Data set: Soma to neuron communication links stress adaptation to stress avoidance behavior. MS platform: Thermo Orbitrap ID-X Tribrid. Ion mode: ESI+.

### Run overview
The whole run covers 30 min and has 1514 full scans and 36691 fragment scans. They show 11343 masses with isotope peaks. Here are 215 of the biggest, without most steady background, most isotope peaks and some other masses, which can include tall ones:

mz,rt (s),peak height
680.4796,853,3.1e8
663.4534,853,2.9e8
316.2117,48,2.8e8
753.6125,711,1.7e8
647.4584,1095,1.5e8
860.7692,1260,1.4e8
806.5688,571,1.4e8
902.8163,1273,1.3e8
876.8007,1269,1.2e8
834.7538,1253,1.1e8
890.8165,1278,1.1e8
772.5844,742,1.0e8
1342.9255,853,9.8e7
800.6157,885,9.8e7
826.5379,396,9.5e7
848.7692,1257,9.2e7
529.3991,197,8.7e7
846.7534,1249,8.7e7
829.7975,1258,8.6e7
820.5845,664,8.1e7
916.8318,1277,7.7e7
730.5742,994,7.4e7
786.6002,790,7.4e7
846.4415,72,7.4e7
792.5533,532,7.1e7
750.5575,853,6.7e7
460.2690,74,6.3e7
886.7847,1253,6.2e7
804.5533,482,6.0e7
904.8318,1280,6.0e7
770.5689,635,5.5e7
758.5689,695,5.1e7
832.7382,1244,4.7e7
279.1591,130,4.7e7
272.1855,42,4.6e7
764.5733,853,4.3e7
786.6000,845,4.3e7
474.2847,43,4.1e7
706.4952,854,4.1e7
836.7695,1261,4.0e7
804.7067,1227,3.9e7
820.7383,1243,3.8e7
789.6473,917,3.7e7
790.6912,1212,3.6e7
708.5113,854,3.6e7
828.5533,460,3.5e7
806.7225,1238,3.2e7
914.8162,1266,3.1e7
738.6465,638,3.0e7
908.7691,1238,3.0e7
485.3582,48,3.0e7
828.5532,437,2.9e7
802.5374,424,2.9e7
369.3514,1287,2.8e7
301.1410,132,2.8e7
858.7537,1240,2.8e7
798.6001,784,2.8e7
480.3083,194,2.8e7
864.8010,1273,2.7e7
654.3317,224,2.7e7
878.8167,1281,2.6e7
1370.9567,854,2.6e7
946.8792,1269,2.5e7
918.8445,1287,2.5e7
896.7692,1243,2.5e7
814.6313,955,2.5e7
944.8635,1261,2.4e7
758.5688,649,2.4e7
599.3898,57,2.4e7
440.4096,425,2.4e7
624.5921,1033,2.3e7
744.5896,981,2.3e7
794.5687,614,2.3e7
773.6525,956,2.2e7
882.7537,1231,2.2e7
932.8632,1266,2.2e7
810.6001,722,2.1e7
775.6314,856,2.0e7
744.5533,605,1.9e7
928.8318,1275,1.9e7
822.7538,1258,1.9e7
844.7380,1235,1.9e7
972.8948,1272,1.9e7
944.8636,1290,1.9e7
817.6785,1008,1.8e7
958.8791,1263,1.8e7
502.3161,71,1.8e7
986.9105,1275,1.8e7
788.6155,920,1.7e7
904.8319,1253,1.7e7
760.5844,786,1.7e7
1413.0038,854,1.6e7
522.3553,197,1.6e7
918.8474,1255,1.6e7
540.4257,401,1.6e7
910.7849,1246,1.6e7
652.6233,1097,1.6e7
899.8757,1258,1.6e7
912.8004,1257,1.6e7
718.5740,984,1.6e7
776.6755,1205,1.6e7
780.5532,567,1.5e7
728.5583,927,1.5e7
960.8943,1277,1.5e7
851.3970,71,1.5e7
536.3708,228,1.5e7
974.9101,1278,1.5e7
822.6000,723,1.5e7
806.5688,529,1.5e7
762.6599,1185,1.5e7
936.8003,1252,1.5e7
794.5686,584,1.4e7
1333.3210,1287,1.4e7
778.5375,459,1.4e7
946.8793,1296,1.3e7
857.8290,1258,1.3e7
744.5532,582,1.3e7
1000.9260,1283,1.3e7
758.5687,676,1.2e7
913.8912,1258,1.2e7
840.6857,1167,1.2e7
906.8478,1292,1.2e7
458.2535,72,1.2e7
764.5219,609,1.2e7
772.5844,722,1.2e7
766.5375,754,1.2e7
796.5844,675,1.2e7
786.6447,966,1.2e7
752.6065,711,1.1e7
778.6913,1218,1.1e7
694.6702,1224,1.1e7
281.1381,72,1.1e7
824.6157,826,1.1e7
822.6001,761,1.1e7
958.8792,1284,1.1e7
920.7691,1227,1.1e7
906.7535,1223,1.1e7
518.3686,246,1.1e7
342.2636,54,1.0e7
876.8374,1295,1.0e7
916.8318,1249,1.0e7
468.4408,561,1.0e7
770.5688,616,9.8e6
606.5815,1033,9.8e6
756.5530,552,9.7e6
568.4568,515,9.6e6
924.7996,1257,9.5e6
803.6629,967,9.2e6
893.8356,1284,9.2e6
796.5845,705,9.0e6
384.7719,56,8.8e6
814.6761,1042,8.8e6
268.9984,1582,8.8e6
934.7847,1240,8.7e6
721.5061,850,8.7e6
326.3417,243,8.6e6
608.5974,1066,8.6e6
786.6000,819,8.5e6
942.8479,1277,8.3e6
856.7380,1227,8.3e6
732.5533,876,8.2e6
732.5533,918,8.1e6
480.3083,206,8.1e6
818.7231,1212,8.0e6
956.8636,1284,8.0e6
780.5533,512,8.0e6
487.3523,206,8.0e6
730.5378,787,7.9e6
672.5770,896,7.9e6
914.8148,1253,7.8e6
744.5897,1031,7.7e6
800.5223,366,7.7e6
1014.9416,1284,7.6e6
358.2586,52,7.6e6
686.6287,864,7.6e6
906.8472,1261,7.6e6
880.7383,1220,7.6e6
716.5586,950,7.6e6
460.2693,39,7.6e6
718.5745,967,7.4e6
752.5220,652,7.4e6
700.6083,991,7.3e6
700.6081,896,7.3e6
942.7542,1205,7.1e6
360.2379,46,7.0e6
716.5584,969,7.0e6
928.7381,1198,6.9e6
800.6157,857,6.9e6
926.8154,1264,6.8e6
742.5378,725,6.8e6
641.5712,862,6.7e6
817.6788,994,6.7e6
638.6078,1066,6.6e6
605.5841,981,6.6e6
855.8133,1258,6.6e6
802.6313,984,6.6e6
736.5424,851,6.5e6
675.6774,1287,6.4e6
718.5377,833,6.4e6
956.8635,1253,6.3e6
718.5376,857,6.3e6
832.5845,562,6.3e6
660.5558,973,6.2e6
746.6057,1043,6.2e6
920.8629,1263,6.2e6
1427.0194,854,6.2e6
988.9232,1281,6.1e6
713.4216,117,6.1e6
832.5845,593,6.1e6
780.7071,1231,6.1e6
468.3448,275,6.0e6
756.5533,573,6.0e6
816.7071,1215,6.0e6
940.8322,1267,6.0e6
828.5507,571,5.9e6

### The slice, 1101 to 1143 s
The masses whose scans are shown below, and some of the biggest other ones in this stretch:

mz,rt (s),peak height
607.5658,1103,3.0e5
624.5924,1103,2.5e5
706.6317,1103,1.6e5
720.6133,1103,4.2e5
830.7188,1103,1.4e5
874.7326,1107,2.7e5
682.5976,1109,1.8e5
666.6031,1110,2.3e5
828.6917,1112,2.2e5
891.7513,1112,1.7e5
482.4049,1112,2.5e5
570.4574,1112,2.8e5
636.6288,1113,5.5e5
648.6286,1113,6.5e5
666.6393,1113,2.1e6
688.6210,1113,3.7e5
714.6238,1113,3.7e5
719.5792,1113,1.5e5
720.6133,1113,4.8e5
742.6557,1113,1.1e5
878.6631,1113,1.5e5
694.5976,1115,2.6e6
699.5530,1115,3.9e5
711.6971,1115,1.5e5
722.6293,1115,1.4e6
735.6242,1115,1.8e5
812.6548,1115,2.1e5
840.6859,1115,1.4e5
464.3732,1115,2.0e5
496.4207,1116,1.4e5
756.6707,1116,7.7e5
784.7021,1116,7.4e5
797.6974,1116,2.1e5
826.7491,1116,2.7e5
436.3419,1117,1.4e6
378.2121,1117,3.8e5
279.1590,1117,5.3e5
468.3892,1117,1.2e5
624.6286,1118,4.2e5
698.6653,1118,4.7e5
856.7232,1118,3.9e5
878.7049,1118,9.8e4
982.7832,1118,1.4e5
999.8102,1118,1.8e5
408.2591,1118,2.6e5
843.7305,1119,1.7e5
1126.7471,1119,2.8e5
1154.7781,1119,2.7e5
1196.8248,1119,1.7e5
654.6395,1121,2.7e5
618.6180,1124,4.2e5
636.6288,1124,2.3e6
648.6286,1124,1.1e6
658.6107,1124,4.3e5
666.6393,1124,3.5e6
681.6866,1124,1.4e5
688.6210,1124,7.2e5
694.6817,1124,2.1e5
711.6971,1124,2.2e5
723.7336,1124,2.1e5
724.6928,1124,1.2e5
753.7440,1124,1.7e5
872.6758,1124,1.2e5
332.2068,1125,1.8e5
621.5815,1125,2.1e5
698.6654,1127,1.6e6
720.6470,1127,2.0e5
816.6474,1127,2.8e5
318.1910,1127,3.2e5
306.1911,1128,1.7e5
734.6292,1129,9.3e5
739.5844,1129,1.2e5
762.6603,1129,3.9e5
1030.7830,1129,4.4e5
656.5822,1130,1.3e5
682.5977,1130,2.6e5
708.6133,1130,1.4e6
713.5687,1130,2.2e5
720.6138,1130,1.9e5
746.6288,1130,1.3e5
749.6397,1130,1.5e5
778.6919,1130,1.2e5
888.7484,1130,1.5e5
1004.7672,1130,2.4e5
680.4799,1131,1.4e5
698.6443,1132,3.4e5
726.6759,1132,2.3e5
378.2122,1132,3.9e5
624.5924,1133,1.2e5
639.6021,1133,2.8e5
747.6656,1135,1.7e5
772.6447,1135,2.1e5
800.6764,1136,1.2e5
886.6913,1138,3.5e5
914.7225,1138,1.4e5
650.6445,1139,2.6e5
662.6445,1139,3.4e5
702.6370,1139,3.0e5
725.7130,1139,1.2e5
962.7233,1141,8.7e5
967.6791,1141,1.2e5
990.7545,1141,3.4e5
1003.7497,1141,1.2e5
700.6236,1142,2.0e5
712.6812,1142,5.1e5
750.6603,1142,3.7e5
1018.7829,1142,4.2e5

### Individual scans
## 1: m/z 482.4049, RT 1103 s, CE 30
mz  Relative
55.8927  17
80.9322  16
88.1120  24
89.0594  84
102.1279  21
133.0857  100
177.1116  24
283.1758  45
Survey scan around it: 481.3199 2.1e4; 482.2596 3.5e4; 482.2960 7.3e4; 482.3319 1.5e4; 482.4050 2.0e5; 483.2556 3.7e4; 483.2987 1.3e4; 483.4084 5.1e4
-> The ion is C25H56NO7+. Likely class: Organooxygen compounds.

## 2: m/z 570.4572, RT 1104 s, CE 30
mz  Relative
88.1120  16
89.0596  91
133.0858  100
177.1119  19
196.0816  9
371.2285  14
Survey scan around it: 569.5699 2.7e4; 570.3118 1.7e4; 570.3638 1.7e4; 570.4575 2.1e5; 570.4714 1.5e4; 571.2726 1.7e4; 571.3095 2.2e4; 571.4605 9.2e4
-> Ion C29H64NO9+, likely [M+NH4]+ of C29H60O9; structure open.
Peak formulas, by exact mass: m/z 89.0596 C4H9O2+; m/z 133.0858 C6H13O3+; m/z 177.1119 C8H17O4+; m/z 196.0816 C6H14NO6+
Structure candidates for C29H60O9 [M+NH4]+, most likely first: 0.26 CCCCCCCCCCCC(C)OCCOCCOCCOCCOCCOCCOCCOCCO; 0.14 CCCCCCCCCCCCCOCCOCCOCCOCCOCCOCCOCCOCCO; 0.04 CCCCCCCCCCC(CC)OCCOCCOCCOCCOCCOCCOCCOCCO (in silico); 0.03 CCCCCCC(CCCCCC)OCCOCCOCCOCCOCCOCCOCCOCCO (in silico); 0.53 something else

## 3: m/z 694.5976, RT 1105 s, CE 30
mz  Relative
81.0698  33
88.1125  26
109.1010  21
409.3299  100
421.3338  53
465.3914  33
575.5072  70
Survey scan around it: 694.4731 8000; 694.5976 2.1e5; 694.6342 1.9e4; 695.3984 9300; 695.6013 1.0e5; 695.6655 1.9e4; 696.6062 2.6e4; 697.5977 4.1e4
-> The ion is C42H80NO6+. Likely class: Glycerolipids.
Peak formulas, by exact mass: m/z 81.0698 C6H9+; m/z 109.1010 C8H13+; m/z 409.3299 C25H45O4+

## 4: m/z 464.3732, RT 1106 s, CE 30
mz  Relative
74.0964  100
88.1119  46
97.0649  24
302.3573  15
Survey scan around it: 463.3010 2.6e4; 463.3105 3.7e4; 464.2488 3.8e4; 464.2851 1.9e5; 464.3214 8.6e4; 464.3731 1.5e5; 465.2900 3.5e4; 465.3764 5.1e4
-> The ion is C28H50NO4+.
Peak formulas, by exact mass: m/z 74.0964 C4H12N+; m/z 88.1119 C5H14N+; m/z 97.0649 C6H9O+

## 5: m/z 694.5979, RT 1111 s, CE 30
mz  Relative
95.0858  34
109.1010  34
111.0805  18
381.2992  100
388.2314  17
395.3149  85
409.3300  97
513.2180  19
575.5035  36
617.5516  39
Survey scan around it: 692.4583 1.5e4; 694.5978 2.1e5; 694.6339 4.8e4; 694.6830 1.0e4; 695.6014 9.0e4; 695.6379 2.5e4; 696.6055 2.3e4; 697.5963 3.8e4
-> Best ion formula, uncertain: C42H80NO6+.
Peak formulas, by exact mass: m/z 95.0858 C7H11+; m/z 109.1010 C8H13+; m/z 111.0805 C7H11O+; m/z 381.2992 C23H41O4+; m/z 395.3149 C24H43O4+; m/z 409.3300 C25H45O4+; m/z 575.5035 C37H67O4+

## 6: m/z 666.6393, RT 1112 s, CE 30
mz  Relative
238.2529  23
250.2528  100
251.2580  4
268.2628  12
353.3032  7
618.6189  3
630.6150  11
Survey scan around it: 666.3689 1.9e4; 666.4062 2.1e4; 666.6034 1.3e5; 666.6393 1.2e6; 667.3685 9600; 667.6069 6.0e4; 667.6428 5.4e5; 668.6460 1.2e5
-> Probably Cer 42:1;O3, C42H83NO4, as [M+H]+.
Peak formulas, by exact mass: m/z 238.2529 C16H32N+; m/z 250.2528 C17H32N+; m/z 268.2628 C17H34NO+

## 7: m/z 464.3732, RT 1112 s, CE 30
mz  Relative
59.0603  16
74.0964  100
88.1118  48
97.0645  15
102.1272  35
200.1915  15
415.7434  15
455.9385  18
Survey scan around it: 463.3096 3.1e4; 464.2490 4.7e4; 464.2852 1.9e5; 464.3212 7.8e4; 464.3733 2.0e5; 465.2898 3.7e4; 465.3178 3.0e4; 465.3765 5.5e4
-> The ion is C28H50NO4+.
Peak formulas, by exact mass: m/z 74.0964 C4H12N+; m/z 88.1118 C5H14N+; m/z 97.0645 C6H9O+; m/z 102.1272 C6H16N+

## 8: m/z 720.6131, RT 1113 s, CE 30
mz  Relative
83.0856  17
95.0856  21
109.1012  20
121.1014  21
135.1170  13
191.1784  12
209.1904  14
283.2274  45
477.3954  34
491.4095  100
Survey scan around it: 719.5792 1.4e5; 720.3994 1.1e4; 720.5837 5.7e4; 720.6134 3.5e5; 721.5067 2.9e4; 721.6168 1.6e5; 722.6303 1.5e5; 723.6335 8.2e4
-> Lipid: TG 41:3 (C44H78O6, [M+NH4]+).
Peak formulas, by exact mass: m/z 83.0856 C6H11+; m/z 95.0856 C7H11+; m/z 109.1012 C8H13+; m/z 121.1014 C9H13+; m/z 135.1170 C10H15+; m/z 191.1784 C14H23+; m/z 209.1904 C14H25O+; m/z 491.4095 C31H55O4+

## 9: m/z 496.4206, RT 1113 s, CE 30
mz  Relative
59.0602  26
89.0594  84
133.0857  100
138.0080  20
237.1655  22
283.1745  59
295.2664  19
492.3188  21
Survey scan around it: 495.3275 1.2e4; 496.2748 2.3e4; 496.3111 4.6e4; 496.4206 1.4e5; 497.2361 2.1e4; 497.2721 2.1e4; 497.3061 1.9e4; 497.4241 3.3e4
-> Ion C26H58NO7+, likely [M+NH4]+ of C26H54O7; structure open.
Peak formulas, by exact mass: m/z 283.1745 C12H27O7+
Structure candidates for C26H54O7 [M+NH4]+, most likely first: 0.20 3,6,9,12,15,18-Hexaoxadotriacontan-1-ol, CCCCCCCCCCCCCCOCCOCCOCCOCCOCCOCCO; 0.80 something else

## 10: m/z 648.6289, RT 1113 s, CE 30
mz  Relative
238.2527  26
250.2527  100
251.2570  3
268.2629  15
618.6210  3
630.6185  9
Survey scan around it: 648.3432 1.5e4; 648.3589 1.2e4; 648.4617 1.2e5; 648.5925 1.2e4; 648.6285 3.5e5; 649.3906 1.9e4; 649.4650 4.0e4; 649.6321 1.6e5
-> Comes out with scan 6, and together they fit one molecule, C42H83NO4, as [M+H]+ there and [M+H-H2O]+ here. So this ion is probably C42H82NO3+.
Peak formulas, by exact mass: m/z 238.2527 C16H32N+; m/z 250.2527 C17H32N+; m/z 268.2629 C17H34NO+; m/z 630.6185 C42H80NO2+ loss of H2O

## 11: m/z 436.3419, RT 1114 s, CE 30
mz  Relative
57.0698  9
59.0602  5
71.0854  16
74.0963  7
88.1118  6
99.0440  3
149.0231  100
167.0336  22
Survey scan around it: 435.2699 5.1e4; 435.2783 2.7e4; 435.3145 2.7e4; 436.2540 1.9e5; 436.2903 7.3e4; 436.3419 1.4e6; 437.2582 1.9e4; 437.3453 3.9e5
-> Ion C26H46NO4+, likely [M+NH4]+ of C26H42O4; structure open. Likely class: Benzene and substituted derivatives.
Peak formulas, by exact mass: m/z 57.0698 C4H9+; m/z 71.0854 C5H11+; m/z 149.0231 C8H5O3+; m/z 167.0336 C8H7O4+

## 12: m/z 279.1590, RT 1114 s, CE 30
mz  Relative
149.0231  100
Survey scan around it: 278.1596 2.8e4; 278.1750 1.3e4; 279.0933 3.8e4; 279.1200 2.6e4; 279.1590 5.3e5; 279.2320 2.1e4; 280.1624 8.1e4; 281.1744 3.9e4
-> The ion is C16H23O4+. Likely class: Benzene and substituted derivatives.
Peak formulas, by exact mass: m/z 149.0231 C8H5O3+
Structure candidates for C16H22O4 [M+H]+, most likely first: 0.26 Dibutyl phthalate, CCCCOC(=O)c1ccccc1C(=O)OCCCC; 0.05 Octyl hydrogen phthalate, CCCCCCCCOC(=O)c1ccccc1C(=O)O; 0.04 Diisobutyl phthalate, CC(C)COC(=O)c1ccccc1C(=O)OCC(C)C; 0.65 something else

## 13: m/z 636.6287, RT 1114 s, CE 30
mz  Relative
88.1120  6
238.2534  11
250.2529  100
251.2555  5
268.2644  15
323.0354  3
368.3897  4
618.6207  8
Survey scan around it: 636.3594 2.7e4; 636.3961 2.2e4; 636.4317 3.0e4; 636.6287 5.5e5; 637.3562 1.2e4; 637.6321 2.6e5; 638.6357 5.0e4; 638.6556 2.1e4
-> Ion C41H82NO3+, likely [M+H]+ of C41H81NO3; structure open.
Peak formulas, by exact mass: m/z 88.1120 C5H14N+; m/z 238.2534 C16H32N+; m/z 250.2529 C17H32N+

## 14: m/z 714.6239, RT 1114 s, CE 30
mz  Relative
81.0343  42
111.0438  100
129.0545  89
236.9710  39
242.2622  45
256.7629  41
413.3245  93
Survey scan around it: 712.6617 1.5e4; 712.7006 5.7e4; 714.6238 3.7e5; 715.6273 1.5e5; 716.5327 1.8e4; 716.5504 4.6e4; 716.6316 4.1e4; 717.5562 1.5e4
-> Ion C42H84NO7+, likely [M+NH4]+ of C42H80O7; structure open.
Peak formulas, by exact mass: m/z 81.0343 C5H5O+; m/z 111.0438 C6H7O2+; m/z 129.0545 C6H9O3+; m/z 413.3245 C24H45O5+
Structure candidates for C42H80O7 [M+NH4]+, most likely first: 0.06 CC(C)CCCCCCCCCCCCCCC(=O)OCC(OC(=O)CCCCCCCCCCCCCCC(C)C)C1OCC(O)C1O; 0.05 CCCCCCCCCCCCCCCCCC(=O)OC(CO)C1OCC(O)C1OC(=O)CCCCCCCCCCCCCCCCC; 0.05 CCCCCCCCCCCCCCCCCC(=O)OCC(OC(=O)CCCCCCCCCCCCCCCCC)C1OCC(O)C1O; 0.84 something else

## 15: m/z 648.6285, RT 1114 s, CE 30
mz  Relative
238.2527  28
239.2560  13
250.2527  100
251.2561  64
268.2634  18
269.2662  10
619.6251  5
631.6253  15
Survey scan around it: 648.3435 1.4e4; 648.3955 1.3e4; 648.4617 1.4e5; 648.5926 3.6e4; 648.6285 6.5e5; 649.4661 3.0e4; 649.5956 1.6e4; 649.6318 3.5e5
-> Elutes with scan 6, and together they fit one molecule, C42H83NO4, as [M+H]+ there and [M+H-H2O]+ here. The ion is then C42H82NO3+.
Peak formulas, by exact mass: m/z 238.2527 C16H32N+; m/z 250.2527 C17H32N+; m/z 268.2634 C17H34NO+

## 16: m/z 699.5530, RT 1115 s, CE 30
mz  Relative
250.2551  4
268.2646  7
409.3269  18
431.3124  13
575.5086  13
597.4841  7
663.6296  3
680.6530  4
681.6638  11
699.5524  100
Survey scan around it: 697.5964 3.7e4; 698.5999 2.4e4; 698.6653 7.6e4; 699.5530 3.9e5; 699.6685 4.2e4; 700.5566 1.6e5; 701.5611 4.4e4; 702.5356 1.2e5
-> The ion is C42H76NaO6+. Another ion of the same compound would help confirm this.

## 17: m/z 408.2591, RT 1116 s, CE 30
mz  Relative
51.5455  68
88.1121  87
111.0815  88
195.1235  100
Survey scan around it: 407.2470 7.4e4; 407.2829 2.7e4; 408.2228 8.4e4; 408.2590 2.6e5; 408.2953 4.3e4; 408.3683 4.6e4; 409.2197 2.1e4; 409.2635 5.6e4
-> Best ion formula, uncertain: C19H38NO8+. A better scan would help confirm this.

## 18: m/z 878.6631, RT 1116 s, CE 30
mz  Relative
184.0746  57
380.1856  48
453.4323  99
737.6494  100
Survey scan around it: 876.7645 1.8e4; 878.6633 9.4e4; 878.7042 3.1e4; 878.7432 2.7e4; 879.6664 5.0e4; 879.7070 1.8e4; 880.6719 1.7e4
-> Best ion formula, uncertain: C51H93NO8P+.
Peak formulas, by exact mass: m/z 380.1856 C23H26NO4+; m/z 453.4323 C32H55N+•

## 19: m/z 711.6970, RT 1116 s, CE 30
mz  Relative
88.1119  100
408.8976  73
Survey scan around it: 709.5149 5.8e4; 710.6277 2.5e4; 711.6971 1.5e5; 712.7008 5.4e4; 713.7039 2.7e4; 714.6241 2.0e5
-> Tentatively the lipid Cer 44:1;O3 (C44H87NO4, [M+NH4]+). A better scan would help confirm this.
Peak formulas, by exact mass: m/z 88.1119 C5H14N+

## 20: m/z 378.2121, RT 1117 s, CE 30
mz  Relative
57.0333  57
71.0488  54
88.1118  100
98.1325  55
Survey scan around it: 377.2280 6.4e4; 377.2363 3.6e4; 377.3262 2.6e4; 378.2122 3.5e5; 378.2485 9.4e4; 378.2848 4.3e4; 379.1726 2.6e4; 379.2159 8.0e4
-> The ion is C17H32NO8+. A better scan would help confirm this.
Peak formulas, by exact mass: m/z 57.0333 C3H5O+; m/z 71.0488 C4H7O+

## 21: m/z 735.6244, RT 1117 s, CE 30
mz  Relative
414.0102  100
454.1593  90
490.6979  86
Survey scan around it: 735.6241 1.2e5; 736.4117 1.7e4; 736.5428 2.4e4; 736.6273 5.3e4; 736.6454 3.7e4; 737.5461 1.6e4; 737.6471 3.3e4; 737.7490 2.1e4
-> Best ion formula, uncertain: C44H83N2O6+. Another ion of the same compound would help confirm this. Much of the strong signal is not assigned to this ion.

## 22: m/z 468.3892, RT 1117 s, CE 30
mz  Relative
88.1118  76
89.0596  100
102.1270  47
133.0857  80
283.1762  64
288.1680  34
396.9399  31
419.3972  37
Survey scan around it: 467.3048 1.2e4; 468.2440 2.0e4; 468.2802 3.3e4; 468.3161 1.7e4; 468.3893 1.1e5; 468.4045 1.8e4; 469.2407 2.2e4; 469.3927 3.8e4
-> Best ion formula, uncertain: C24H54NO7+. The spectrum may be mixed.

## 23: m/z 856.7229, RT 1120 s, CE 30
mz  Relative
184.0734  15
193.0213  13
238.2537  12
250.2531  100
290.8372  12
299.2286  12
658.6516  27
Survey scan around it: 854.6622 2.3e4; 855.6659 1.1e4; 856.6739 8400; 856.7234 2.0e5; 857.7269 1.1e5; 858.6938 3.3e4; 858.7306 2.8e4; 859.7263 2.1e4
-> [M+H]+ of HexCer 44:1;O3, C50H97NO9.
Peak formulas, by exact mass: m/z 250.2531 C17H32N+

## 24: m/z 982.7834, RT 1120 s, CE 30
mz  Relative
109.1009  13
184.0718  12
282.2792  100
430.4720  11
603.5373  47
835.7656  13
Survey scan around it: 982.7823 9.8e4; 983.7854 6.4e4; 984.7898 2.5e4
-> Best ion formula, uncertain: C57H109NO9P+.
Peak formulas, by exact mass: m/z 109.1009 C8H13+; m/z 282.2792 C18H36NO+; m/z 835.7656 C53H104O4P+
Structure candidates for C57H108NO9P [M+H]+, most likely first: 0.22 CCCCCCCCC=CCCCCCCCC(=O)OCC(COP(=O)(O)OCCNC(=O)CCCCCCCCCCCCCCC)OC(=O)CCCCCCCC=CCCCCCCCC; 0.04 CCCCCCC=CCCCCCCCCCC(=O)OCC(COP(=O)(O)OCCNC(=O)CCCCCCCCCCCCCCC)OC(=O)CCCCCCCCCC=CCCCCCC; 0.74 something else

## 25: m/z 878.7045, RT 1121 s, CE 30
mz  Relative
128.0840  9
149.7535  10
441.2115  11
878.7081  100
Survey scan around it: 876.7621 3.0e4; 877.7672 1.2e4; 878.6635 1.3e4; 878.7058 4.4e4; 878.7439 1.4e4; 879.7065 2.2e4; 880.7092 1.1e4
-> Elutes with scan 23, and together they fit one molecule, C50H97NO9, as [M+H]+ there and [M+Na]+ here. So this ion is probably C50H97NNaO9+.

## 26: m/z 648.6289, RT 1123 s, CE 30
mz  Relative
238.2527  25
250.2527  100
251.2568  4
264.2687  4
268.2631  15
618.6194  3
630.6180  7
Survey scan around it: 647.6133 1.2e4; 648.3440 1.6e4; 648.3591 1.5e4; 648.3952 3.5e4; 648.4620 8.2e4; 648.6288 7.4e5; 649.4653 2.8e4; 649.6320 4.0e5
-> Ion C42H82NO3+, likely [M+H]+ of C42H81NO3; structure open. Likely class: Sphingolipids.
Peak formulas, by exact mass: m/z 238.2527 C16H32N+; m/z 250.2527 C17H32N+; m/z 268.2631 C17H34NO+; m/z 630.6180 C42H80NO2+ loss of H2O

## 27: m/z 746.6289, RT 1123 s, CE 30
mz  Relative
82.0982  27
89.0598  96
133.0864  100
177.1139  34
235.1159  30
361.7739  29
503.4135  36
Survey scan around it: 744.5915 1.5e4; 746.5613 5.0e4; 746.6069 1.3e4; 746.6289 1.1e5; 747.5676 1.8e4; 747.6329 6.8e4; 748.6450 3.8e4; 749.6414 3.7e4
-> Best ion formula, uncertain: C46H84NO6+. A better scan would help confirm this.

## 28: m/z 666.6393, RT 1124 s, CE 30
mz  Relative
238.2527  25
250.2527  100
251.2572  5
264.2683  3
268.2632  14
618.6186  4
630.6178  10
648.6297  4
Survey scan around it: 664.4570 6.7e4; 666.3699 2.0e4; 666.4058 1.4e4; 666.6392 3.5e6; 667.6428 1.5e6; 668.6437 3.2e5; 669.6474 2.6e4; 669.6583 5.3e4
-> Probably Cer 42:1;O3, C42H83NO4, as [M+H]+.
Peak formulas, by exact mass: m/z 238.2527 C16H32N+; m/z 250.2527 C17H32N+; m/z 268.2632 C17H34NO+; m/z 618.6186 C41H80NO2+ loss of CH4O2; m/z 630.6178 C42H80NO2+ loss of 2 H2O

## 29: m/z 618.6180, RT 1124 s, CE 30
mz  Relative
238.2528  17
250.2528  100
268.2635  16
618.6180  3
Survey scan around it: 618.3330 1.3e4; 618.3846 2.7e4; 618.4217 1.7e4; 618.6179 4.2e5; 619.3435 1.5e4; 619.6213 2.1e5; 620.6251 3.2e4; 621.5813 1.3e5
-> The ion is C41H80NO2+. Likely class: Sphingolipids.
Peak formulas, by exact mass: m/z 238.2528 C16H32N+; m/z 250.2528 C17H32N+; m/z 268.2635 C17H34NO+; m/z 618.6180 C41H80NO2+ precursor

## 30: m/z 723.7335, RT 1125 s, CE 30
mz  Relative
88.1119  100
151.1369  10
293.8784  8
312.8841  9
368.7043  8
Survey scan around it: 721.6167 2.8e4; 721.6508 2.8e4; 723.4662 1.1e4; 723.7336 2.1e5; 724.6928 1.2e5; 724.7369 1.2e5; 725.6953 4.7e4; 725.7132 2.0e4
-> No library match. Tentative formulas, best first: C46H95N2O3+, score 0.35. Low-mass fragments fit 88.1119 C5H14N+.

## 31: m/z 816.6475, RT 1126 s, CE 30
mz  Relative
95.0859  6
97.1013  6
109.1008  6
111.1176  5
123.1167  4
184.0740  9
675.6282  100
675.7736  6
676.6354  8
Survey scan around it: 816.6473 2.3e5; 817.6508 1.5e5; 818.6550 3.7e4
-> The ion is C46H91NO8P+.
Peak formulas, by exact mass: m/z 95.0859 C7H11+; m/z 97.1013 C7H13+; m/z 109.1008 C8H13+; m/z 111.1176 C8H15+; m/z 123.1167 C9H15+; m/z 184.0740 C5H15NO4P+; m/z 675.6282 C44H83O4+; m/z 676.6354 C40H87NO4P+

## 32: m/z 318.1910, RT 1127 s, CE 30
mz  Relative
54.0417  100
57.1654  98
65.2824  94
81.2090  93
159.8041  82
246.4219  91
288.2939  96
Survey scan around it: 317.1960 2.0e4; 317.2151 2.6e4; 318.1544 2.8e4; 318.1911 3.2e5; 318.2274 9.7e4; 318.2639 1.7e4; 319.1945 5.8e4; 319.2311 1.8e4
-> Best ion formula, uncertain: C15H28NO6+. A better scan would help confirm this. Much of the strong signal is not assigned to this ion.

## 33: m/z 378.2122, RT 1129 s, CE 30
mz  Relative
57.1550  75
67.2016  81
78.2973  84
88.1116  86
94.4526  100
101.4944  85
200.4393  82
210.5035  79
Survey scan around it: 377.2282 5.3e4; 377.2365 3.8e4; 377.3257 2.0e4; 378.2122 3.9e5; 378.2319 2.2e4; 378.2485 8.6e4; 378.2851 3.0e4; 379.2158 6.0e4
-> The ion is C17H32NO8+. A better scan would help confirm this. Much of the strong signal is not assigned to this ion.

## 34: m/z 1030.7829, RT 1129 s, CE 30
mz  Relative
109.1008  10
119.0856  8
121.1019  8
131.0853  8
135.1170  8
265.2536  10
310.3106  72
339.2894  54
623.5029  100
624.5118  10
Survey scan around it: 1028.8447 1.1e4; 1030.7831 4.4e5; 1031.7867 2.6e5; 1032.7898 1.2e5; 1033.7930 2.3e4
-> Ion C61H109NO9P+, likely [M+H]+ of C61H108NO9P; structure open. Likely class: Glycerophospholipids.
Peak formulas, by exact mass: m/z 109.1008 C8H13+; m/z 119.0856 C9H11+; m/z 121.1019 C9H13+; m/z 131.0853 C10H11+; m/z 135.1170 C10H15+; m/z 310.3106 C20H40NO+; m/z 339.2894 C21H39O3+; m/z 623.5029 C41H67O4+; m/z 624.5118 C37H71NO4P+
Structure candidates for C61H108NO9P [M+H]+, most likely first: 0.28 CCC=CCC=CCC=CCC=CCC=CCCCC(=O)OC(COC(=O)CCCCCCCC=CCCCCCCCC)COP(=O)(O)OCCNC(=O)CCCCCCCCCCCCCCCCC; 0.19 CCC=CCC=CCC=CCC=CCC=CCCCC(=O)OCC(COP(=O)(O)OCCNC(=O)CCCCCCCCCCCCCCCCC)OC(=O)CCCCCCCC=CCCCCCCCC; 0.53 something else

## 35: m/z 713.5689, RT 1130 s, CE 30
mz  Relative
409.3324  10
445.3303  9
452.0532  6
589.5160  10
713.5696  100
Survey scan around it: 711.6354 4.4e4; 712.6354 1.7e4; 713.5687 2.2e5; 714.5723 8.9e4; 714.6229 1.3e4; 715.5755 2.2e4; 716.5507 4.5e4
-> The ion is C43H78NaO6+. Likely class: Glycerolipids. Another ion of the same compound would help confirm this.
Peak formulas, by exact mass: m/z 445.3303 C28H45O4+; m/z 589.5160 C36H70NaO4+; m/z 713.5696 C43H78NaO6+ precursor

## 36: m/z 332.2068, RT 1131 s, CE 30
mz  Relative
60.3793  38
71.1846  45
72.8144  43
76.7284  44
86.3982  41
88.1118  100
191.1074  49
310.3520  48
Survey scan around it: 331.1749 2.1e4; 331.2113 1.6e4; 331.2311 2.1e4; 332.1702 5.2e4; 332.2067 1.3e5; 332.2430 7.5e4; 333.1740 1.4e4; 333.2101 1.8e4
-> The ion is C16H30NO6+. Another ion of the same compound would help confirm this. Much of the strong signal is not assigned to this ion. The spectrum may be mixed.

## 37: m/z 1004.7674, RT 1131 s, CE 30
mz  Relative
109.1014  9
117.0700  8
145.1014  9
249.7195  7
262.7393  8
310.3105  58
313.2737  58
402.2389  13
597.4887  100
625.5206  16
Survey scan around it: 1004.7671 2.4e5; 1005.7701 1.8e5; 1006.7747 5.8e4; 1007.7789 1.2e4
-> Ion C59H107NO9P+, likely [M+H]+ of C59H106NO9P; structure open. Likely class: Glycerophospholipids.
Peak formulas, by exact mass: m/z 109.1014 C8H13+; m/z 117.0700 C9H9+; m/z 145.1014 C11H13+; m/z 310.3105 C20H40NO+; m/z 313.2737 C19H37O3+; m/z 402.2389 C20H37NO5P+
Structure candidates for C59H106NO9P [M+H]+, most likely first: 0.27 CCC=CCC=CCC=CCC=CCC=CCCCC(=O)OC(COC(=O)CCCCCCCCCCCCCCC)COP(=O)(O)OCCNC(=O)CCCCCCCCCCCCCCCCC; 0.22 CCC=CCC=CCC=CCC=CCC=CCCCC(=O)OCC(COP(=O)(O)OCCNC(=O)CCCCCCCCCCCCCCCCC)OC(=O)CCCCCCCCCCCCCCC; 0.51 something else

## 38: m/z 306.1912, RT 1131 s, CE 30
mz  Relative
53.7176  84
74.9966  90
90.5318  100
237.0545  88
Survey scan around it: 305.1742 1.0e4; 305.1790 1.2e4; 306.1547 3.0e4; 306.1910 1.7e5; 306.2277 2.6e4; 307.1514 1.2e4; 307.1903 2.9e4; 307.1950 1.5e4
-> Best ion formula, uncertain: C14H28NO6+. A better scan would help confirm this. Much of the strong signal is not assigned to this ion.

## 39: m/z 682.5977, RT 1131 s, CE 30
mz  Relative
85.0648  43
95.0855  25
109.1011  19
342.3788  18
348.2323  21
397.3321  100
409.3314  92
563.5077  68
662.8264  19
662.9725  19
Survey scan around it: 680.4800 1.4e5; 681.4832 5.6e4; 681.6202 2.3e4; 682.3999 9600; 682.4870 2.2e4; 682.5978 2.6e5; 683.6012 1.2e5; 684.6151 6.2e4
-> The ion is C41H80NO6+.

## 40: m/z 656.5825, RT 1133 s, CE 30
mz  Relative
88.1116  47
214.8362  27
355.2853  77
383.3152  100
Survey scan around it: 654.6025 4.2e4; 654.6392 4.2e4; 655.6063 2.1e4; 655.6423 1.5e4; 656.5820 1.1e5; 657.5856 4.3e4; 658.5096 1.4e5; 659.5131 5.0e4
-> The ion is C39H78NO6+.
Peak formulas, by exact mass: m/z 355.2853 C24H37NO+•; m/z 383.3152 C23H43O4+

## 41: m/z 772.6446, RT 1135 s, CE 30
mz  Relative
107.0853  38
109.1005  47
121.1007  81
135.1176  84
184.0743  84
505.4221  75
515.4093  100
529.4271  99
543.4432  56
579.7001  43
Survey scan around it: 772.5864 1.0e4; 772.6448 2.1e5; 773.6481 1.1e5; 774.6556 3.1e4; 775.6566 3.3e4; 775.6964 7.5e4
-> Precursor ion composition C48H86NO6+; no structure assigned.
Peak formulas, by exact mass: m/z 107.0853 C8H11+; m/z 109.1005 C8H13+; m/z 121.1007 C9H13+; m/z 515.4093 C33H55O4+

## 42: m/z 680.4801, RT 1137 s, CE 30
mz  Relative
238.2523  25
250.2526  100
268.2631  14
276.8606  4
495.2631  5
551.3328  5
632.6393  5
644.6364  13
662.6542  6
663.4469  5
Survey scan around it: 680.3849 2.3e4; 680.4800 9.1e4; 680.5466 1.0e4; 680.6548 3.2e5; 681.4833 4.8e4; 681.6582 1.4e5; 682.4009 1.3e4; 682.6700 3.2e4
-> The ion is C42H67NO4P+. Another ion of the same compound would help confirm this.
Peak formulas, by exact mass: m/z 238.2523 C16H32N+; m/z 250.2526 C17H32N+; m/z 268.2631 C17H34NO+

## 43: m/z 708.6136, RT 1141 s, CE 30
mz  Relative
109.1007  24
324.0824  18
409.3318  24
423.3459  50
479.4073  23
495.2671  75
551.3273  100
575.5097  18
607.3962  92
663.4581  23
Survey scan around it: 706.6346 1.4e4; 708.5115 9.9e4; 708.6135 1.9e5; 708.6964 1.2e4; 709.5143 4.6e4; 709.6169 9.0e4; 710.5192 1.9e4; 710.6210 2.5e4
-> The ion is C43H82NO6+. A better scan would help confirm this. Much of the strong signal is not assigned to this ion.

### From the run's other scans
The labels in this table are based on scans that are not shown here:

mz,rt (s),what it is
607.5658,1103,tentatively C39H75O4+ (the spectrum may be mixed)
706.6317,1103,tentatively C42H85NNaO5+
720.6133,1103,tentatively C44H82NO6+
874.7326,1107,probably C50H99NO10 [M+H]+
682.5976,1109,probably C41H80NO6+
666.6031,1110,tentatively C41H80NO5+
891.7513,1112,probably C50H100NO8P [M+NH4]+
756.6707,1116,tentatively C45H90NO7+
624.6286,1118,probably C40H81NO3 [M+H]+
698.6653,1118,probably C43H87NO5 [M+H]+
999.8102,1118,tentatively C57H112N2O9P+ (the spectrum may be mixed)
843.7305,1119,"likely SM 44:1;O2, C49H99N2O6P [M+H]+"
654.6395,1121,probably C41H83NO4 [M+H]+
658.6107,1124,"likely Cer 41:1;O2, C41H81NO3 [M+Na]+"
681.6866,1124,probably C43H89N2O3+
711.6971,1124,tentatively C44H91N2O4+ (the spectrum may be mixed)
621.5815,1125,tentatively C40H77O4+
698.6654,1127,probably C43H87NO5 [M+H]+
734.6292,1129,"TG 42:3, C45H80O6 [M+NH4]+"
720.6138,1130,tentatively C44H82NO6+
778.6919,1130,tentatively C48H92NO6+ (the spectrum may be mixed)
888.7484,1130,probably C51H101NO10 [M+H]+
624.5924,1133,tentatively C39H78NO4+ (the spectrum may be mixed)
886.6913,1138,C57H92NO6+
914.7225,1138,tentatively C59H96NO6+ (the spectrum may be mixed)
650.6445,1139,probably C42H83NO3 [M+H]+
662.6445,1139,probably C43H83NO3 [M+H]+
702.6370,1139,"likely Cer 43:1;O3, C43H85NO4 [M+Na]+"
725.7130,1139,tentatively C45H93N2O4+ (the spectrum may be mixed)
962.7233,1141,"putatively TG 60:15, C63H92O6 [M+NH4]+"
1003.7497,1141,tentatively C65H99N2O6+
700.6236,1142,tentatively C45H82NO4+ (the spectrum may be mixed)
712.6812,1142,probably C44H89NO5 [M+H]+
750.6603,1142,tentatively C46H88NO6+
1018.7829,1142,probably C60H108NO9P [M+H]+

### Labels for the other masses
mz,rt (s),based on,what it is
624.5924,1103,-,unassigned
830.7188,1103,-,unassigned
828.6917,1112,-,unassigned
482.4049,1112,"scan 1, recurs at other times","C25H56NO7+ (perhaps background, or a peak's tail)"
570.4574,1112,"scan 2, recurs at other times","probably C29H60O9 [M+NH4]+ (perhaps background, or a peak's tail)"
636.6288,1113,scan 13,probably C41H81NO3 [M+H]+
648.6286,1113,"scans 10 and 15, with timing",probably [M+H-H2O]+ of the molecule that gives 666.6393 (likely Cer 42:1;O3)
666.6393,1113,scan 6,"likely Cer 42:1;O3, C42H83NO4 [M+H]+"
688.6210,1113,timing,probably [M+Na]+ of the molecule that gives 666.6393 (likely Cer 42:1;O3)
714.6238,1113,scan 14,probably C42H80O7 [M+NH4]+
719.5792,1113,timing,probably [M+Na]+ of the molecule that gives 714.6238 (C42H80O7)
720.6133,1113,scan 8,"TG 41:3, C44H78O6 [M+NH4]+"
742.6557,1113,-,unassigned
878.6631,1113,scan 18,tentatively C51H93NO8P+
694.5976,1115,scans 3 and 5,C42H80NO6+
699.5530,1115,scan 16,probably C42H76NaO6+
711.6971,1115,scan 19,"tentatively Cer 44:1;O3, C44H87NO4 [M+NH4]+"
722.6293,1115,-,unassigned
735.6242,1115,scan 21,tentatively C44H83N2O6+ (the spectrum may be mixed)
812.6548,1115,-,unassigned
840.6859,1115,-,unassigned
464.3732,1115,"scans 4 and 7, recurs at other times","C28H50NO4+ (perhaps background, or a peak's tail)"
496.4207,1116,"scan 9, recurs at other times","probably C26H54O7 [M+NH4]+ (perhaps background, or a peak's tail)"
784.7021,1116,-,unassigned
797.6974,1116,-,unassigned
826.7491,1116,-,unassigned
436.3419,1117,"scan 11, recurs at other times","probably C26H42O4 [M+NH4]+ (perhaps background, or a peak's tail)"
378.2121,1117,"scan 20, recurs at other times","probably C17H32NO8+ (perhaps background, or a peak's tail)"
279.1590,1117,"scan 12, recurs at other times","C16H23O4+ (perhaps background, or a peak's tail)"
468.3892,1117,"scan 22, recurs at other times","tentatively C24H54NO7+ (the spectrum may be mixed) (perhaps background, or a peak's tail)"
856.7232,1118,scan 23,"HexCer 44:1;O3, C50H97NO9 [M+H]+"
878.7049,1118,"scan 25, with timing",probably [M+Na]+ of the molecule that gives 856.7232 (HexCer 44:1;O3)
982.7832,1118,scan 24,tentatively C57H109NO9P+
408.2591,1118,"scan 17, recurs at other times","tentatively C19H38NO8+ (perhaps background, or a peak's tail)"
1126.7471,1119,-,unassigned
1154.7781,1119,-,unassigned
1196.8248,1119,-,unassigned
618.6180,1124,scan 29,C41H80NO2+
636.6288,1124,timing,probably [M+H]+ of the molecule that gives 658.6107 (likely Cer 41:1;O2)
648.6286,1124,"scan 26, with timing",probably [M+H-H2O]+ of the molecule that gives 666.6393 (likely Cer 42:1;O3)
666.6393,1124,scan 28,"likely Cer 42:1;O3, C42H83NO4 [M+H]+"
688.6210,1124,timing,probably [M+Na]+ of the molecule that gives 666.6393 (likely Cer 42:1;O3)
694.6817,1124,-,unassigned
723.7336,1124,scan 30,unassigned
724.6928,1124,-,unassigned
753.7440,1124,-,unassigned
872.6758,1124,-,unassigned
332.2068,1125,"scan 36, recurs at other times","probably C16H30NO6+ (the spectrum may be mixed) (perhaps background, or a peak's tail)"
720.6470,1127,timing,probably [M+Na]+ of the molecule that gives 698.6654 (C43H87NO5)
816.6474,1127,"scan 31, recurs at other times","C46H91NO8P+ (perhaps background, or a peak's tail)"
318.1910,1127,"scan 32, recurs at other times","tentatively C15H28NO6+ (the spectrum may be mixed) (perhaps background, or a peak's tail)"
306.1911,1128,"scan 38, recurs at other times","tentatively C14H28NO6+ (the spectrum may be mixed) (perhaps background, or a peak's tail)"
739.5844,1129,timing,probably [M+Na]+ of the molecule that gives 734.6292 (TG 42:3)
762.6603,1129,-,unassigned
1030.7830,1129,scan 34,probably C61H108NO9P [M+H]+
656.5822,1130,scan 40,C39H78NO6+
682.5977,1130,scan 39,probably C41H80NO6+
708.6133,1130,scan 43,probably C43H82NO6+ (the spectrum may be mixed)
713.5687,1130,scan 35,probably C43H78NaO6+
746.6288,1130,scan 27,tentatively C46H84NO6+
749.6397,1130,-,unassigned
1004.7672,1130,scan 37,probably C59H106NO9P [M+H]+
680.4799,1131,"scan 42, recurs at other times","probably C42H67NO4P+ (perhaps background, or a peak's tail)"
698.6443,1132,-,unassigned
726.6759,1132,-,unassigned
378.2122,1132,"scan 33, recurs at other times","probably C17H32NO8+ (the spectrum may be mixed) (perhaps background, or a peak's tail)"
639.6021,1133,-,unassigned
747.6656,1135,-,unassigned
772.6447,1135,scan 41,C48H86NO6+
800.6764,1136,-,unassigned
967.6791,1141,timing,probably [M+Na]+ of the molecule that gives 962.7233 (putatively TG 60:15)
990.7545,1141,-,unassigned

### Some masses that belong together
- At 1113 s, 3 masses probably come from one molecule, likely Cer 42:1;O3 (C42H83NO4): 666.6393 [M+H]+, 688.6210 [M+Na]+ and 648.6286 [M+H-H2O]+.
- At 1113 s, 2 masses probably come from one molecule, C42H80O7: 714.6238 [M+NH4]+ and 719.5792 [M+Na]+.
- At 1118 s, 2 masses probably come from one molecule, HexCer 44:1;O3 (C50H97NO9): 856.7232 [M+H]+ and 878.7049 [M+Na]+.
- At 1124 s, 3 masses probably come from one molecule, likely Cer 42:1;O3 (C42H83NO4): 666.6393 [M+H]+, 688.6210 [M+Na]+ and 648.6286 [M+H-H2O]+.
- At 1124 s, 2 masses probably come from one molecule, likely Cer 41:1;O2 (C41H81NO3): 658.6107 [M+Na]+ and 636.6288 [M+H]+.
- At 1127 s, 2 masses probably come from one molecule, C43H87NO5: 698.6654 [M+H]+ and 720.6470 [M+Na]+.
- At 1129 s, 2 masses probably come from one molecule, TG 42:3 (C45H80O6): 734.6292 [M+NH4]+ and 739.5844 [M+Na]+.
- At 1141 s, 2 masses probably come from one molecule, putatively TG 60:15 (C63H92O6): 962.7233 [M+NH4]+ and 967.6791 [M+Na]+.